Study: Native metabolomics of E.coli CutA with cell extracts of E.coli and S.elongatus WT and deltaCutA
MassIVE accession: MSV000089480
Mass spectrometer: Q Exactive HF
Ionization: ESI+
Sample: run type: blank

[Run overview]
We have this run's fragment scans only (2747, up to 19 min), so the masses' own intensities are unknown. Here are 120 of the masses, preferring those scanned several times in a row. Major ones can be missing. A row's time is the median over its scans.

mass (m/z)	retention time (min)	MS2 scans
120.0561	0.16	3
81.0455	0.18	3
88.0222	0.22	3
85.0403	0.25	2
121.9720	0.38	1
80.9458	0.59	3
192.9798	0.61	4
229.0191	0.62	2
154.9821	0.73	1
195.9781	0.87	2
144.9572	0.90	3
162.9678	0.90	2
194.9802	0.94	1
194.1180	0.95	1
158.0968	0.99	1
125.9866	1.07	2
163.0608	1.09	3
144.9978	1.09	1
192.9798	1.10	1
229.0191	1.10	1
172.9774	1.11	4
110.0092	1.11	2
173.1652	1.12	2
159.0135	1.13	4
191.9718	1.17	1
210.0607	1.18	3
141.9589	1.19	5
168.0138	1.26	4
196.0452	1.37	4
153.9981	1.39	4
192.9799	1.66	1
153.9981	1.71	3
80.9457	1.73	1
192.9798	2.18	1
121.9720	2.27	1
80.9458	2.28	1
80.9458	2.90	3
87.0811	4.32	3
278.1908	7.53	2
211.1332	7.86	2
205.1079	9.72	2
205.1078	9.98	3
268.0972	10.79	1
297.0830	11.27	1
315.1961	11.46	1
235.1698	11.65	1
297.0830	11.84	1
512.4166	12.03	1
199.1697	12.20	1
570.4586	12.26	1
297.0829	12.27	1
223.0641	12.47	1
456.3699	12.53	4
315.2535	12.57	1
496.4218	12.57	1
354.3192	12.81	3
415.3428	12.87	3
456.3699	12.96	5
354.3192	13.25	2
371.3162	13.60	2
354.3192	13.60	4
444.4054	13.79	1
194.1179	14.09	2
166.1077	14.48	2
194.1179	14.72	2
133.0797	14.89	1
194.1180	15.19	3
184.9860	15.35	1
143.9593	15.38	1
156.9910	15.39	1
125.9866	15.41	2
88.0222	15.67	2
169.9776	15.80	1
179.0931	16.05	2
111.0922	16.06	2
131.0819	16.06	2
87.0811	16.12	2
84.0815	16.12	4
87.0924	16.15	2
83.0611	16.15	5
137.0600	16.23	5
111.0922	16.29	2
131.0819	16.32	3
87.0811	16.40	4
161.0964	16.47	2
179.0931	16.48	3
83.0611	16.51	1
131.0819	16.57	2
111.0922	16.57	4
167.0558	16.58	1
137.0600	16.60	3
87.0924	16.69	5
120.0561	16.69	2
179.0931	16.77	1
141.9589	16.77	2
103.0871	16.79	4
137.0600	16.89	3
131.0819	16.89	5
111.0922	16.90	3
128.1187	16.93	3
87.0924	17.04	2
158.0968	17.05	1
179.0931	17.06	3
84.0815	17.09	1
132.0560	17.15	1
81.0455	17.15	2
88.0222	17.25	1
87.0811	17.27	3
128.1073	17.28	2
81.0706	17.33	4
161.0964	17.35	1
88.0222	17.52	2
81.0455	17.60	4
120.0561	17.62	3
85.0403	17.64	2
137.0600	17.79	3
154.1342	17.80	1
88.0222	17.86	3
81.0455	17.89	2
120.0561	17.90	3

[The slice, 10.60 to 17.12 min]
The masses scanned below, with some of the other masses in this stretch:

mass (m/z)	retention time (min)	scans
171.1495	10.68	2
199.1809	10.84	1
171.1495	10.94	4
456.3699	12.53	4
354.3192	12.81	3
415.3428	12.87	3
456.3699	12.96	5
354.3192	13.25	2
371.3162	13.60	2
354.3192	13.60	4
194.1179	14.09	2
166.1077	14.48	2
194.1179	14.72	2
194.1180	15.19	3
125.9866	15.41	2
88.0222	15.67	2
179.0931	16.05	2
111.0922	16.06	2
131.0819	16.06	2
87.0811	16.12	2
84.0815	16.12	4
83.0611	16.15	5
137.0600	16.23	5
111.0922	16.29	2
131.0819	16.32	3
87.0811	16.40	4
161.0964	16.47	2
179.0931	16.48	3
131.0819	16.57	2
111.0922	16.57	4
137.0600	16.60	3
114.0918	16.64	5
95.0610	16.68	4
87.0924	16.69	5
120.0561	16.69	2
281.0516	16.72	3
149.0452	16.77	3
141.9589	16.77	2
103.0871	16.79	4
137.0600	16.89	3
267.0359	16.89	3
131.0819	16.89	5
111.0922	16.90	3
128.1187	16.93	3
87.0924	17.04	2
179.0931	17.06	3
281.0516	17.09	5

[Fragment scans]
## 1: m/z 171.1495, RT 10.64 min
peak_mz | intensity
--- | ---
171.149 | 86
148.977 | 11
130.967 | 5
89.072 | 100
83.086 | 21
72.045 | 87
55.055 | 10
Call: C9H19N2O+; most likely C9H18N2O as [M+H]+. No structure assigned.
Possible structures for C9H18N2O [M+H]+ (probability):
28% 3-Cyclohexyl-1,1-dimethylurea, CN(C)C(=O)NC1CCCCC1
72% something else

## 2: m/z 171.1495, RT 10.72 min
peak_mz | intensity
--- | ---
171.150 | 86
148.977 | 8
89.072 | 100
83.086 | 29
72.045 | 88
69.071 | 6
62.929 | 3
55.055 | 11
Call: C9H19N2O+; most likely C9H18N2O as [M+H]+. No structure assigned.
Possible structures for C9H18N2O [M+H]+ (probability):
28% 3-Cyclohexyl-1,1-dimethylurea, CN(C)C(=O)NC1CCCCC1
72% something else

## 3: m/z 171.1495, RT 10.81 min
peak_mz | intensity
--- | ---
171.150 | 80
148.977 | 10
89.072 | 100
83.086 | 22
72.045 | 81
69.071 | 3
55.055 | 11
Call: Assigned product ions: 89.072 C3H9N2O+, 83.086 C6H11+, 72.045 C3H6NO+, 55.055 C4H7+. C9H19N2O+; most likely C9H18N2O as [M+H]+. No structure assigned.
Possible structures for C9H18N2O [M+H]+ (probability):
28% 3-Cyclohexyl-1,1-dimethylurea, CN(C)C(=O)NC1CCCCC1
72% something else

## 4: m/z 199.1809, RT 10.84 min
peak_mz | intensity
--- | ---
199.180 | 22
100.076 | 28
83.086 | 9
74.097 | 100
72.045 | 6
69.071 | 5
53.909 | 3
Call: Assigned ions: 100.076 C5H10NO+, 83.086 C6H11+, 74.097 C4H12N+. C11H23N2O+; most likely C11H22N2O as [M+H]+. No structure assigned. Class: Organic carbonic acids and derivatives.
Possible structures for C11H22N2O [M+H]+ (probability):
20% 3-cyclohexyl-1,1-diethylurea, CCN(CC)C(=O)NC1CCCCC1
80% something else

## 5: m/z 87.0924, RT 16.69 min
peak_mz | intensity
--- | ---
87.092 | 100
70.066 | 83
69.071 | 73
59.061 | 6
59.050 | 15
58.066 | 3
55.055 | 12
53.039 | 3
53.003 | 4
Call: Assigned product ions: 70.066 C4H8N+, 59.061 C2H7N2+. C4H11N2+; most likely C4H10N2 as [M+H]+. No structure assigned.

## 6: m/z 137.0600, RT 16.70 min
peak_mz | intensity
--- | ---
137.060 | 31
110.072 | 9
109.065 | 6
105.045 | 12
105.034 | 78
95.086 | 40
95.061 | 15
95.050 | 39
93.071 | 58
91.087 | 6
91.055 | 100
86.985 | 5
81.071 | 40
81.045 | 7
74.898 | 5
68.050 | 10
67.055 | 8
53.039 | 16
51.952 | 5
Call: Tentatively Methyl benzoate, COC(=O)c1ccccc1 (C8H8O2, [M+H]+). Class: Benzene and substituted derivatives.
Possible structures for C8H8O2 [M+H]+ (probability):
65% Methyl benzoate, COC(=O)c1ccccc1
35% something else

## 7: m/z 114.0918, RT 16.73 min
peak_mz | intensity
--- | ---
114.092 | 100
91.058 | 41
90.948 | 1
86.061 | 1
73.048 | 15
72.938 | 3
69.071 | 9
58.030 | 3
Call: Composition C6H12NO+; not identified further.

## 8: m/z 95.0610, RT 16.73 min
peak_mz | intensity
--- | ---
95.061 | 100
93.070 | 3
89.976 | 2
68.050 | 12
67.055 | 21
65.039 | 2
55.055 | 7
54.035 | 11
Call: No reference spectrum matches. Formula: undetermined. Losses from the precursor: HCN to 68.050. Fragments with one fitting formula: 65.039 C5H5+.

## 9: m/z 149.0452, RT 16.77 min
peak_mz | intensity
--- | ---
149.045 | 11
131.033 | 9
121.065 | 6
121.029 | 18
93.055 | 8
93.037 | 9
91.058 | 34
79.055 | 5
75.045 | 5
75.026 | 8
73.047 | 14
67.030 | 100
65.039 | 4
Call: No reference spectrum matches. Formula: undetermined. Fragments with one fitting formula: 93.055 C3H9O3+.

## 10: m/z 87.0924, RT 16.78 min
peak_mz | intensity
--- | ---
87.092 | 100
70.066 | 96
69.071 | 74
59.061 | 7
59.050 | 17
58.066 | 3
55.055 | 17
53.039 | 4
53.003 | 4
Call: C4H11N2+; most likely C4H10N2 as [M+H]+. No structure assigned.

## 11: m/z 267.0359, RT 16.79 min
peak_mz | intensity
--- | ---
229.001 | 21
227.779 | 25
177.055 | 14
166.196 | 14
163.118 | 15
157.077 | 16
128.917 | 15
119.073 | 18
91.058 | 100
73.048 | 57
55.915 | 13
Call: Likely metal adduct ion. This scan alone may not settle the call.

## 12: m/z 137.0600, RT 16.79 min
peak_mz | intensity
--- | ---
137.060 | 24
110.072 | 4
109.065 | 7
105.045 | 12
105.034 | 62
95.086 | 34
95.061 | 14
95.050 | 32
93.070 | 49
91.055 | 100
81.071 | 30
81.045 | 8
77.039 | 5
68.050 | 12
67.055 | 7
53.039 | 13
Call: Peaks explained: 105.034 C7H5O+, 95.050 C6H7O+, 93.070 C7H9+, 91.055 C7H7+. Tentatively Methyl benzoate, COC(=O)c1ccccc1 (C8H8O2, [M+H]+). Class: Benzene and substituted derivatives.
Possible structures for C8H8O2 [M+H]+ (probability):
65% Methyl benzoate, COC(=O)c1ccccc1
35% something else

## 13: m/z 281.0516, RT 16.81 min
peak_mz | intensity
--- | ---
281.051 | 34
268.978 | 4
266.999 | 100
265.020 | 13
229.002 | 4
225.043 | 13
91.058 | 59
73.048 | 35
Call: Likely siloxane background ion.

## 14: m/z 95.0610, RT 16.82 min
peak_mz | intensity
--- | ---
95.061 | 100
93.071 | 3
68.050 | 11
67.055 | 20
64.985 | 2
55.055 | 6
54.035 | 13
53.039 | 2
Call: Composition C5H7N2+; not identified further.

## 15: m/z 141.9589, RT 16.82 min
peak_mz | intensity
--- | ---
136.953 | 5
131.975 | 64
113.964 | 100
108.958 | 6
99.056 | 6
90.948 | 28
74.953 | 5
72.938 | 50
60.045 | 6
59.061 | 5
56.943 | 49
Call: Likely inorganic or metal-containing ion.

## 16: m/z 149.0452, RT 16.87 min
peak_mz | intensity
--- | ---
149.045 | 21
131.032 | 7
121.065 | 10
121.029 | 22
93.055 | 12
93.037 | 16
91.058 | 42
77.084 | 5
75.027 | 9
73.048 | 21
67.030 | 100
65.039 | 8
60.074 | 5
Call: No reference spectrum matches. Formula: undetermined. Fragments with one fitting formula: 93.055 C3H9O3+.

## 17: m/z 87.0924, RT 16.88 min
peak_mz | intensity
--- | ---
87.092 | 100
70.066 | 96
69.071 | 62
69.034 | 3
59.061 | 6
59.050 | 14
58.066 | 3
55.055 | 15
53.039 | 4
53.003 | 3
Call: Assigned product ions: 70.066 C4H8N+, 59.061 C2H7N2+. C4H11N2+; most likely C4H10N2 as [M+H]+. No structure assigned.
Possible structures for C4H10N2 [M+H]+ (probability):
6% 3-methylcyclopropane-1,2-diamine, CC1C(N)C1N
3% 2-methylpropanimidamide, CC(C)C(=N)N
3% 1-Aminopyrrolidine, NN1CCCC1
88% something else

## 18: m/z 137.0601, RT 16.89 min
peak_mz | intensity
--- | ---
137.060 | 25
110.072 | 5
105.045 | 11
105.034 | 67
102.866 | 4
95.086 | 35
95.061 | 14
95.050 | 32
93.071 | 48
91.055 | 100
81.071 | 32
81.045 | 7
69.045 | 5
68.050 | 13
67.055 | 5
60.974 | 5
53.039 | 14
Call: Tentatively Methyl benzoate, COC(=O)c1ccccc1 (C8H8O2, [M+H]+). Class: Benzene and substituted derivatives.
Possible structures for C8H8O2 [M+H]+ (probability):
65% Methyl benzoate, COC(=O)c1ccccc1
35% something else

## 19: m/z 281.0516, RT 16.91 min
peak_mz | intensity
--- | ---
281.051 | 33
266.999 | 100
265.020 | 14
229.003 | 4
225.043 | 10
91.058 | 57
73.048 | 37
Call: Likely siloxane background ion.

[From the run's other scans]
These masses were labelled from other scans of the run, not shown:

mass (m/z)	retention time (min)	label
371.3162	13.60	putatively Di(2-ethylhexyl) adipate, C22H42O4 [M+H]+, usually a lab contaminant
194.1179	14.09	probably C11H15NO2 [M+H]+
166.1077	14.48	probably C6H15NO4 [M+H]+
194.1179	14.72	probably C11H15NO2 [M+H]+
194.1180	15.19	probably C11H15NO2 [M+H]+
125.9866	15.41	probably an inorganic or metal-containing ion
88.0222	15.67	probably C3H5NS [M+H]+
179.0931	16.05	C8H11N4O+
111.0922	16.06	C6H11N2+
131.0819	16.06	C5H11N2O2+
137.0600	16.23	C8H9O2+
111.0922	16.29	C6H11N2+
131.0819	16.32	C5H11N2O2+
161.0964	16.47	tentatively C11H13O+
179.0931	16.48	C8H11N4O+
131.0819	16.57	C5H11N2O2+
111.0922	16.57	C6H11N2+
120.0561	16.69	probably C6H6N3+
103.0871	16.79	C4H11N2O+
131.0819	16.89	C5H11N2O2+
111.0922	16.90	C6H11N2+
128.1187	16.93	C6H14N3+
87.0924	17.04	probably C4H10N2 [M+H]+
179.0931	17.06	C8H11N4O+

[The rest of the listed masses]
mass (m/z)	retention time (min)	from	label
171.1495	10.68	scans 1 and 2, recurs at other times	probably C9H18N2O [M+H]+ (perhaps background, or a peak's tail)
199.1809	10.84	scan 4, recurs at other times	probably C11H22N2O [M+H]+ (perhaps background, or a peak's tail)
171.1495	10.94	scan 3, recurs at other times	probably C9H18N2O [M+H]+ (perhaps background, or a peak's tail)
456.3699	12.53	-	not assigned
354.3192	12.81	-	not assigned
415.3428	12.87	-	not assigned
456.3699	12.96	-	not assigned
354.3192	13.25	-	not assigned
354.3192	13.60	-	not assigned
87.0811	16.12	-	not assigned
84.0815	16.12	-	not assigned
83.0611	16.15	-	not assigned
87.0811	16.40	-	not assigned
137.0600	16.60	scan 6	tentatively Methyl benzoate, C8H8O2 [M+H]+
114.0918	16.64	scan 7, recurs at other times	probably C6H12NO+ (perhaps background, or a peak's tail)
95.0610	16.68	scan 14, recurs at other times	C5H7N2+ (perhaps background, or a peak's tail)
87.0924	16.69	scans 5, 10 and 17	probably C4H10N2 [M+H]+
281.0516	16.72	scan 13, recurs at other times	probably a siloxane background ion (perhaps background, or a peak's tail)
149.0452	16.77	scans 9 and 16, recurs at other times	not assigned (perhaps background, or a peak's tail)
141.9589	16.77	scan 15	probably an inorganic or metal-containing ion
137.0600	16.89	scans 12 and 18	tentatively Methyl benzoate, C8H8O2 [M+H]+
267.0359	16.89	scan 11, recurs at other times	probably a metal adduct ion (perhaps background, or a peak's tail)
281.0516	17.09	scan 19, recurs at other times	probably a siloxane background ion (perhaps background, or a peak's tail)